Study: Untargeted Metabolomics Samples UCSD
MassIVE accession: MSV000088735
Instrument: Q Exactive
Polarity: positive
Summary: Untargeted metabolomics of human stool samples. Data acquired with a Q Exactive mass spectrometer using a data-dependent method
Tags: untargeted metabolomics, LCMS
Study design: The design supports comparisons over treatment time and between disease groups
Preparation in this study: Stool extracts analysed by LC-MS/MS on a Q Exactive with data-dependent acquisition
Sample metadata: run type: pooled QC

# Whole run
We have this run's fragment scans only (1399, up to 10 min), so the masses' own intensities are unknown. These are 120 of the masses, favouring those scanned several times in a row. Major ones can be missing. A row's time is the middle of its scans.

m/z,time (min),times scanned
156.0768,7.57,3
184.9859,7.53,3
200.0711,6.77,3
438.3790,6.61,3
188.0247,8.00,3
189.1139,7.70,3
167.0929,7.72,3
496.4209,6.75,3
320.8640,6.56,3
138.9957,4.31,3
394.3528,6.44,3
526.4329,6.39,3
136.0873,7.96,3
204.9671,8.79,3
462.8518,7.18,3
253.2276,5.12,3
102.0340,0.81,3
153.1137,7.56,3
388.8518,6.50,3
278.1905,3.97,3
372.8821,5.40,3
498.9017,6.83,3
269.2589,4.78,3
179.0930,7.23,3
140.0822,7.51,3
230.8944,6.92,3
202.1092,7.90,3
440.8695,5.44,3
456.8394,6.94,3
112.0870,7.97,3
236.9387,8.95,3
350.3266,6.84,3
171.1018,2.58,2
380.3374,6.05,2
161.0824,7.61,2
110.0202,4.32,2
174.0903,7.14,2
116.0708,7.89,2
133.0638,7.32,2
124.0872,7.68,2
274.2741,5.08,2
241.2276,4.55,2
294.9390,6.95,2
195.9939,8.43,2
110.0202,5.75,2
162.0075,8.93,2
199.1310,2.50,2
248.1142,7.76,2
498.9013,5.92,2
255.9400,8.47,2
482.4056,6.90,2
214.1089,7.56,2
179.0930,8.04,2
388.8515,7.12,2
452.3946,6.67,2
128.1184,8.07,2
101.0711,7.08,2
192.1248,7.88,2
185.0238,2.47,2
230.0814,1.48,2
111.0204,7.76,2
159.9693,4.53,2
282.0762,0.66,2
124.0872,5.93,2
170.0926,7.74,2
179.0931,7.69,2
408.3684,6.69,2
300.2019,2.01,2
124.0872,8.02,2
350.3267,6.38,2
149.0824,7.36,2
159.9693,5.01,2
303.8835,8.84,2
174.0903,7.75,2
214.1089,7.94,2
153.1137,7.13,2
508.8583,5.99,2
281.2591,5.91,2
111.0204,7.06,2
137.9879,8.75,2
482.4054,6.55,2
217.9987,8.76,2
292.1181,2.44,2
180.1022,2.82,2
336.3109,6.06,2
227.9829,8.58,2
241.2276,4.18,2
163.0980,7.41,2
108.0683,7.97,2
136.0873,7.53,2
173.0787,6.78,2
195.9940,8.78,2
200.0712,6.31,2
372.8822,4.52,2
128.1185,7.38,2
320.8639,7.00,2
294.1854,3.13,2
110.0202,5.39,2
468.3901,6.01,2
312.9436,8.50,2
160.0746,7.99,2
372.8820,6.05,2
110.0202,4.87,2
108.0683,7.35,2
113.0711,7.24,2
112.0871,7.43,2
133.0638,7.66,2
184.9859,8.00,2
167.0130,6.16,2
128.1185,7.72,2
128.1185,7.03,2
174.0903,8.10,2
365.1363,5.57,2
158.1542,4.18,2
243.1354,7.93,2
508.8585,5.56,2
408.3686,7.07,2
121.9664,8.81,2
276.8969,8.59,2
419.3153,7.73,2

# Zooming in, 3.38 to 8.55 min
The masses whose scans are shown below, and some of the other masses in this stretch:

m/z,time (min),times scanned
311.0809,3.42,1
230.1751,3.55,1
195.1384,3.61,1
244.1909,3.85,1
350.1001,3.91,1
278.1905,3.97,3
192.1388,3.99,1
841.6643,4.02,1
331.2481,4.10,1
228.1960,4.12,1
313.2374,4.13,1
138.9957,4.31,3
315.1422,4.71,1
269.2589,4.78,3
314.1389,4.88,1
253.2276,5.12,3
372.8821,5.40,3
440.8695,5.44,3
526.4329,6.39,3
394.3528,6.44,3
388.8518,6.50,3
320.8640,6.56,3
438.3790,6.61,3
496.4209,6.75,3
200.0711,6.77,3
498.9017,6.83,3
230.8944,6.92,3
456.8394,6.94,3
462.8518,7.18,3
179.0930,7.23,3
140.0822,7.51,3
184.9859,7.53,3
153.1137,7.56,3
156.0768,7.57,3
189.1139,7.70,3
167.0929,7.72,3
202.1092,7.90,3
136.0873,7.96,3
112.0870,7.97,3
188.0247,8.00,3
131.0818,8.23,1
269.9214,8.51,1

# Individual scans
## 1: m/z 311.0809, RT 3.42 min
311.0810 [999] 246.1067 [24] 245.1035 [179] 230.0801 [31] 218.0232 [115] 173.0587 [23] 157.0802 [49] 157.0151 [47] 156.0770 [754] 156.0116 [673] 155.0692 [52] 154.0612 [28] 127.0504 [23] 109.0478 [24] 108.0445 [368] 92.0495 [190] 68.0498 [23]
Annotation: Level 2: Sulfadimethoxine | C12H14N4O4S | [M+H]+ | COc1cc(NS(=O)(=O)c2ccc(N)cc2)nc(OC)n1 Alternative with the same formula: Sulfadoxine (COc1ncnc(NS(=O)(=O)c2ccc(N)cc2)c1OC). Class: Benzenoids > Benzene and substituted derivatives.
Peak assignments: 92.0495 C6H6N+; 108.0445 C6H6NO+; 127.0504 C5H7N2O2+ loss of C7H8N2O2S; 154.0612 C6H8N3O2+ loss of C6H7NO2S; 156.0116 C6H6NO2S+ loss of C6H9N3O2; 156.0770 C6H10N3O2+ loss of C6H5NO2S; 218.0232 C6H8N3O4S+ loss of C6H7N; 245.1035 C12H13N4O2+ loss of H2O2S; 311.0810 C12H15N4O4S+ precursor

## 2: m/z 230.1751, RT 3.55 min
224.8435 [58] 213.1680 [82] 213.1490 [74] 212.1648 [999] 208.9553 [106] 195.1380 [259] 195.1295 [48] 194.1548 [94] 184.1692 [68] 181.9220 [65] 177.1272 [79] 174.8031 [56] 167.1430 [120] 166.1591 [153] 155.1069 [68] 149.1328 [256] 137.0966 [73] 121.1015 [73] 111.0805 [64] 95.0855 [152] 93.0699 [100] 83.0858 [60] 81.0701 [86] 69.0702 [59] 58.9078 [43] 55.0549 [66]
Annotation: Likely formula C12H23NO3 ([M+H]+, ion C12H24NO3+). Likely class: Fatty Acyls.
Possible structures for C12H23NO3 [M+H]+ (probability): 12-amino-12-oxododecanoic acid, NC(=O)CCCCCCCCCCC(=O)O (in silico) (21%); none of these (79%)
Peak assignments: 55.0549 C4H7+ loss of C8H17NO3; 69.0702 C5H9+ loss of C7H15NO3; 81.0701 C6H9+ loss of C6H15NO3; 83.0858 C6H11+ loss of C6H13NO3; 93.0699 C7H9+; 95.0855 C7H11+ loss of C5H13NO3; 111.0805 C7H11O+ loss of C5H13NO2; 121.1015 C9H13+; 137.0966 C9H13O+; 149.1328 C11H17+; 155.1069 C9H15O2+ loss of C3H9NO; 166.1591 C11H20N+ loss of CH2O2 + H2O; 167.1430 C11H19O+ loss of CH5NO2; 177.1272 C12H17O+ loss of 2 H2O + NH3; 184.1692 C11H22NO+ loss of CH2O2; 194.1548 C12H20NO+ loss of 2 H2O; 195.1380 C12H19O2+ loss of H2O + NH3; 212.1648 C12H22NO2+ loss of H2O; 213.1490 C12H21O3+ loss of NH3

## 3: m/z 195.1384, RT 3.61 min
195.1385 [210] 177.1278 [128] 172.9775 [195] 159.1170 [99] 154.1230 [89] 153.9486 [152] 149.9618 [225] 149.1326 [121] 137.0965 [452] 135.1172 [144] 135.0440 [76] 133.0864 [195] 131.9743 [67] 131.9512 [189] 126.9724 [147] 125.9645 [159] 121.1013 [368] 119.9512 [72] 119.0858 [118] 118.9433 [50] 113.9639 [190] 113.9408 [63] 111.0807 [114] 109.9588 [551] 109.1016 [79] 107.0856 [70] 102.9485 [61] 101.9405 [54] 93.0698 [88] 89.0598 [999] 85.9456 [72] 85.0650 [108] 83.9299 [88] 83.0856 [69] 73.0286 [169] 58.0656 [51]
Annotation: Likely formula C12H18O2 ([M+H]+, ion C12H19O2+).
Peak assignments: 73.0286 C3H5O2+ loss of C9H14; 83.0856 C6H11+ loss of C6H8O2; 85.0650 C5H9O+ loss of C7H10O; 93.0698 C7H9+ loss of C5H10O2; 107.0856 C8H11+ loss of C4H8O2; 109.1016 C8H13+ loss of C4H6O2; 111.0807 C7H11O+ loss of C5H8O; 119.0858 C9H11+ loss of C3H8O2; 121.1013 C9H13+ loss of C3H6O2; 135.1172 C10H15+ loss of C2H4O2; 137.0965 C9H13O+ loss of C3H6O; 149.1326 C11H17+ loss of CH2O2; 159.1170 C12H15+ loss of 2 H2O; 177.1278 C12H17O+ loss of H2O; 195.1385 C12H19O2+ precursor

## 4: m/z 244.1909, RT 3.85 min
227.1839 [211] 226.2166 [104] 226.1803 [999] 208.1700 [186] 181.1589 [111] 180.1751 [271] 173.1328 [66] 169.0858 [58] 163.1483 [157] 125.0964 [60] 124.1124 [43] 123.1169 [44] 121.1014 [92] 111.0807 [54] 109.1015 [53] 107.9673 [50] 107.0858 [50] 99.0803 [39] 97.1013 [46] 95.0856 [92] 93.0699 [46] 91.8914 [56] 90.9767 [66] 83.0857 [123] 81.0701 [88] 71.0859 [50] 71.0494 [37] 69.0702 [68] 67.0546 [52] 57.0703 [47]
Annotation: Likely formula C13H25NO3 ([M+H]+, ion C13H26NO3+).
Possible structures for C13H25NO3 [M+H]+ (probability): 13-amino-13-oxotridecanoic acid, NC(=O)CCCCCCCCCCCC(=O)O (in silico) (21%); none of these (79%)
Peak assignments: 57.0703 C4H9+ loss of C9H17NO3; 67.0546 C5H7+ loss of C8H19NO3; 69.0702 C5H9+ loss of C8H17NO3; 71.0859 C5H11+ loss of C8H15NO3; 81.0701 C6H9+ loss of C7H17NO3; 83.0857 C6H11+ loss of C7H15NO3; 93.0699 C7H9+; 95.0856 C7H11+ loss of C6H15NO3; 97.1013 C7H13+ loss of C6H13NO3; 107.0858 C8H11+; 109.1015 C8H13+ loss of C5H13NO3; 111.0807 C7H11O+ loss of C6H15NO2; 121.1014 C9H13+; 123.1169 C9H15+ loss of C4H11NO3; 124.1124 C8H14N+ loss of C5H12O3; 125.0964 C8H13O+ loss of C5H13NO2; 163.1483 C12H19+; 173.1328 C13H17+; 180.1751 C12H22N+ loss of CH2O2 + H2O; 181.1589 C12H21O+ loss of CH5NO2; 208.1700 C13H22NO+ loss of 2 H2O; 226.1803 C13H24NO2+ loss of H2O

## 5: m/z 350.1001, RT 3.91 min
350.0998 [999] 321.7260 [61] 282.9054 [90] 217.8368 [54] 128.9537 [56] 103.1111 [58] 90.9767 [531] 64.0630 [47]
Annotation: Composition C18H17NNaO5+; not identified further. This ion alone may not settle the call.

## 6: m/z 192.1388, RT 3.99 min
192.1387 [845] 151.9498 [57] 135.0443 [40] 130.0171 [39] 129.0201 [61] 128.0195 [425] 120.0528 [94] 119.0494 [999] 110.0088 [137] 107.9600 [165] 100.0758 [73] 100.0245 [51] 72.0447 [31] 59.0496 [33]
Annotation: Composition C12H18NO+; not identified further. Likely class: Benzene and substituted derivatives.
Peak assignments: 100.0758 C5H10NO+ loss of C7H8; 119.0494 C8H7O+ loss of C4H11N; 192.1387 C12H18NO+ precursor

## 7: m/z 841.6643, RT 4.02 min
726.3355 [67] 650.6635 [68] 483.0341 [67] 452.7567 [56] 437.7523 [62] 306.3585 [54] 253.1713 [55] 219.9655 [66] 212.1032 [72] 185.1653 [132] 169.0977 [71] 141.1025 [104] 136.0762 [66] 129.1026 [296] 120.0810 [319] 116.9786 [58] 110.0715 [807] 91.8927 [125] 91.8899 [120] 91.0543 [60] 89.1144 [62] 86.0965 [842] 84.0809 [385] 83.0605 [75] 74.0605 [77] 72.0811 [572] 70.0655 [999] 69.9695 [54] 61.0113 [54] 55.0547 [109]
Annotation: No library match. No confident formula.

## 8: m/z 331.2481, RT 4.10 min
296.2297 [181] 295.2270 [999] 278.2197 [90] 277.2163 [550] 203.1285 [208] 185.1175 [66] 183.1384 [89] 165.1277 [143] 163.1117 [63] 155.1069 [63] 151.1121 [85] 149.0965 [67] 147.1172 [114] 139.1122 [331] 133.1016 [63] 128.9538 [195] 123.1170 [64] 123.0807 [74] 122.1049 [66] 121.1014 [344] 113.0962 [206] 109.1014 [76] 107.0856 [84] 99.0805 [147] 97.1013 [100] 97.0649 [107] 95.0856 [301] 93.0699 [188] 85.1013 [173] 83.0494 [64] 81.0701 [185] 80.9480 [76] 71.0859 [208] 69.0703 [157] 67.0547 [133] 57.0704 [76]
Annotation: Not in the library, but it fragments like FA 18:1;O2 offset by +15.9949 = +O. So [M+H]+ of C18H34O5. The scaffold is a hypothesis.
Peak assignments: 57.0704 C4H9+; 67.0547 C5H7+; 69.0703 C5H9+; 71.0859 C5H11+; 81.0701 C6H9+; 83.0494 C5H7O+; 85.1013 C6H13+; 93.0699 C7H9+; 95.0856 C7H11+; 97.0649 C6H9O+; 97.1013 C7H13+; 99.0805 C6H11O+; 107.0856 C8H11+; 109.1014 C8H13+; 113.0962 C7H13O+; 121.1014 C9H13+; 123.0807 C8H11O+; 123.1170 C9H15+; 133.1016 C10H13+; 139.1122 C9H15O+ loss of C9H20O4; 147.1172 C11H15+; 149.0965 C10H13O+; 151.1121 C10H15O+; 163.1117 C11H15O+; 165.1277 C11H17O+; 183.1384 C11H19O2+ loss of C7H16O3; 203.1285 C10H19O4+ loss of C8H16O; 277.2163 C18H29O2+ loss of 3 H2O; 295.2270 C18H31O3+ loss of 2 H2O

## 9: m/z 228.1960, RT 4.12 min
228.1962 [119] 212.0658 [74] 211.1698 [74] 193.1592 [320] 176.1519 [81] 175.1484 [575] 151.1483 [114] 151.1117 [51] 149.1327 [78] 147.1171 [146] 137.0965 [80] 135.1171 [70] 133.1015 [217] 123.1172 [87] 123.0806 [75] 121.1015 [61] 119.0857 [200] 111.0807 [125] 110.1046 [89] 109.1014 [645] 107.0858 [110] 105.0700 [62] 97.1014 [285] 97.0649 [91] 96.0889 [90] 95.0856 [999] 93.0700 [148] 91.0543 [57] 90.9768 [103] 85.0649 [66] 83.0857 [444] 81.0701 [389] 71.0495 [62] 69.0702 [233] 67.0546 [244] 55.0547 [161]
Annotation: Composition C13H26NO2+; not identified further. Likely class: Fatty Acyls.
Peak assignments: 55.0547 C4H7+ loss of C9H19NO2; 67.0546 C5H7+ loss of C8H19NO2; 69.0702 C5H9+ loss of C8H17NO2; 71.0495 C4H7O+ loss of C9H19NO; 81.0701 C6H9+ loss of C7H17NO2; 83.0857 C6H11+ loss of C7H15NO2; 85.0649 C5H9O+ loss of C8H17NO; 91.0543 C7H7+; 93.0700 C7H9+; 95.0856 C7H11+ loss of C6H15NO2; 97.0649 C6H9O+ loss of C7H17NO; 97.1014 C7H13+ loss of C6H13NO2; 105.0700 C8H9+; 107.0858 C8H11+; 109.1014 C8H13+ loss of C5H13NO2; 111.0807 C7H11O+ loss of C6H15NO; 119.0857 C9H11+; 121.1015 C9H13+; 123.0806 C8H11O+; 123.1172 C9H15+ loss of C4H11NO2; 133.1015 C10H13+; 135.1171 C10H15+; 147.1171 C11H15+; 149.1327 C11H17+; 151.1117 C10H15O+; 151.1483 C11H19+ loss of C2H7NO2; 175.1484 C13H19+ loss of 2 H2O + NH3; 193.1592 C13H21O+ loss of H2O + NH3; 211.1698 C13H23O2+ loss of NH3; 228.1962 C13H26NO2+ precursor

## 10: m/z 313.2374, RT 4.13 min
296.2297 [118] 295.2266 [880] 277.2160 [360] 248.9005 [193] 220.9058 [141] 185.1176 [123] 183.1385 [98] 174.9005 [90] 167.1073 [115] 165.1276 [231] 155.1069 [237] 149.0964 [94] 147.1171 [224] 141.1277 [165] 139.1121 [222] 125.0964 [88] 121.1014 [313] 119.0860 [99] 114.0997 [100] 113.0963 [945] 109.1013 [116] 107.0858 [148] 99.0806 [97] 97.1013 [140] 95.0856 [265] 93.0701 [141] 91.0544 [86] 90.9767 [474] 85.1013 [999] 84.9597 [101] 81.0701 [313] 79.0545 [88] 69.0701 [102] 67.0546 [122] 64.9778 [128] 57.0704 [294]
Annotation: Appears at about the same time as scan 8, and together they fit one molecule, C18H34O5, as [M+H]+ there and [M+H-H2O]+ here. So this ion is probably C18H33O4+.
Possible structures for C18H32O4 [M+H]+ (probability): 10,12-dioxooctadecanoic acid, CCCCCCC(=O)CC(=O)CCCCCCCCC(=O)O (13%); none of these (87%)
Peak assignments: 57.0704 C4H9+; 67.0546 C5H7+; 69.0701 C5H9+; 79.0545 C6H7+; 81.0701 C6H9+; 85.1013 C6H13+; 91.0544 C7H7+; 93.0701 C7H9+; 95.0856 C7H11+; 97.1013 C7H13+; 99.0806 C6H11O+; 107.0858 C8H11+; 109.1013 C8H13+; 113.0963 C7H13O+; 119.0860 C9H11+; 121.1014 C9H13+ loss of C9H20O4; 125.0964 C8H13O+ loss of C10H20O3; 139.1121 C9H15O+ loss of C9H18O3; 141.1277 C9H17O+ loss of C9H16O3; 147.1171 C11H15+; 149.0964 C10H13O+; 155.1069 C9H15O2+ loss of C9H18O2; 165.1276 C11H17O+ loss of C7H16O3; 167.1073 C10H15O2+ loss of C8H18O2; 183.1385 C11H19O2+ loss of C7H14O2; 185.1176 C10H17O3+ loss of C8H16O; 277.2160 C18H29O2+ loss of 2 H2O; 295.2266 C18H31O3+ loss of H2O

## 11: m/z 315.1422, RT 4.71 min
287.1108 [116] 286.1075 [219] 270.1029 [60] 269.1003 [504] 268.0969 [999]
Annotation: [M+H]+ of C18H19NO4; best candidate, uncertain: Coumarin 314, CCOC(=O)c1cc2cc3c4c(c2oc1=O)CCCN4CCC3. The selected precursor is its M+1 isotope peak.

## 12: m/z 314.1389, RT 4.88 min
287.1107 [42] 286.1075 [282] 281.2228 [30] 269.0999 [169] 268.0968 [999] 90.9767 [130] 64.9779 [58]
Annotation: [M+H]+ of C18H19NO4, probably Coumarin 314, CCOC(=O)c1cc2cc3c4c(c2oc1=O)CCCN4CCC3. Likely class: Coumarins and derivatives.
Possible structures for C18H19NO4 [M+H]+ (probability): Coumarin 314, CCOC(=O)c1cc2cc3c4c(c2oc1=O)CCCN4CCC3 (87%); none of these (13%)
Peak assignments: 268.0968 C16H14NO3+ loss of C2H6O; 286.1075 C16H16NO4+ loss of C2H4

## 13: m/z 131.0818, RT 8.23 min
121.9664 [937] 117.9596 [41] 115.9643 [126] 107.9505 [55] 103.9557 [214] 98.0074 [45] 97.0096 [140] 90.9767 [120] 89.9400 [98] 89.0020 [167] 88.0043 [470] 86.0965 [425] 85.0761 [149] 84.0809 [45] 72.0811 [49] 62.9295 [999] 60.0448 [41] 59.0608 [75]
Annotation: Tentative composition C5H11N2O2+. This ion alone may not settle the call. Much of the strong signal is not assigned to this ion.

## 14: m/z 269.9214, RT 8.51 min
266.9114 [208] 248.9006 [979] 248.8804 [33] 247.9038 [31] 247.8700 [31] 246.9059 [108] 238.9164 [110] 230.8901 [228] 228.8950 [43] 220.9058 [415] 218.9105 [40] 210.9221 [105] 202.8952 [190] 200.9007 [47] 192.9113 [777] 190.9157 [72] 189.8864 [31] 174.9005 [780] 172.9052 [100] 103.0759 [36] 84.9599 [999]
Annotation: Reads as inorganic or metal-containing ion.

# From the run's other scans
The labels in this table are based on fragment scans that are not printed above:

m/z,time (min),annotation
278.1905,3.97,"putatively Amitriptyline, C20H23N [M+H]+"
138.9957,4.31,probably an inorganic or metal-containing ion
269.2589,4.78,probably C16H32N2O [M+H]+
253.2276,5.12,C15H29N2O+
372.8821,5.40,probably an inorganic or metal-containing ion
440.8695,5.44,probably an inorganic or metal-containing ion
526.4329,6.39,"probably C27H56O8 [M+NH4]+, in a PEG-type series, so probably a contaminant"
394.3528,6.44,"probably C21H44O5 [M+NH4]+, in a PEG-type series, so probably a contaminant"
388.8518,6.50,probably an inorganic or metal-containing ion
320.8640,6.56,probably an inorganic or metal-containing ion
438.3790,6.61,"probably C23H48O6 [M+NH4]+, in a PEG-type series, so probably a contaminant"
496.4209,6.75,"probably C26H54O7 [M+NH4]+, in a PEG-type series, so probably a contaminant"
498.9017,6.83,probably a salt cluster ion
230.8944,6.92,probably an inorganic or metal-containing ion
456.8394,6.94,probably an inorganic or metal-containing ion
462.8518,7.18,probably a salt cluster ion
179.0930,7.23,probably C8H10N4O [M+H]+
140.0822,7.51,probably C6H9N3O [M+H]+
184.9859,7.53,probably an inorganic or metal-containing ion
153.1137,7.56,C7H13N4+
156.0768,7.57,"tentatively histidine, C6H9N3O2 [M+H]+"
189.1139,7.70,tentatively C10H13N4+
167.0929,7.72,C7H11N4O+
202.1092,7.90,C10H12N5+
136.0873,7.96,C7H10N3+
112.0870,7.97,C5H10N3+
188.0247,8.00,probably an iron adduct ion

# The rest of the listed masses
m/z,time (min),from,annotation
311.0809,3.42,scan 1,"putatively Sulfadimethoxine or an isomer, C12H14N4O4S [M+H]+, often an added standard"
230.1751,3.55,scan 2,probably C12H23NO3 [M+H]+
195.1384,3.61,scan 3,probably C12H18O2 [M+H]+
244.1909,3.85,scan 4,probably C13H25NO3 [M+H]+
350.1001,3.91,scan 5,probably C18H17NNaO5+
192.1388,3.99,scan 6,C12H18NO+
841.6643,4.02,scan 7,unassigned
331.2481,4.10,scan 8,probably C18H34O5 [M+H]+
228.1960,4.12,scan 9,C13H26NO2+
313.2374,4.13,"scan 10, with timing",probably [M+H-H2O]+ of the molecule that gives 331.2481 (C18H34O5)
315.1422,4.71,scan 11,perhaps an isotope peak of C18H20NO4+
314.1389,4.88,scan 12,"likely Coumarin 314, C18H19NO4 [M+H]+, usually a lab contaminant"
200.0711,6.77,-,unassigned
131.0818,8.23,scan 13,tentatively C5H11N2O2+ (the spectrum may be mixed)
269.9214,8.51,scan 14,probably an inorganic or metal-containing ion

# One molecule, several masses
- At 4.10 min, 2 masses probably come from one molecule, C18H34O5: 331.2481 [M+H]+ and 313.2374 [M+H-H2O]+.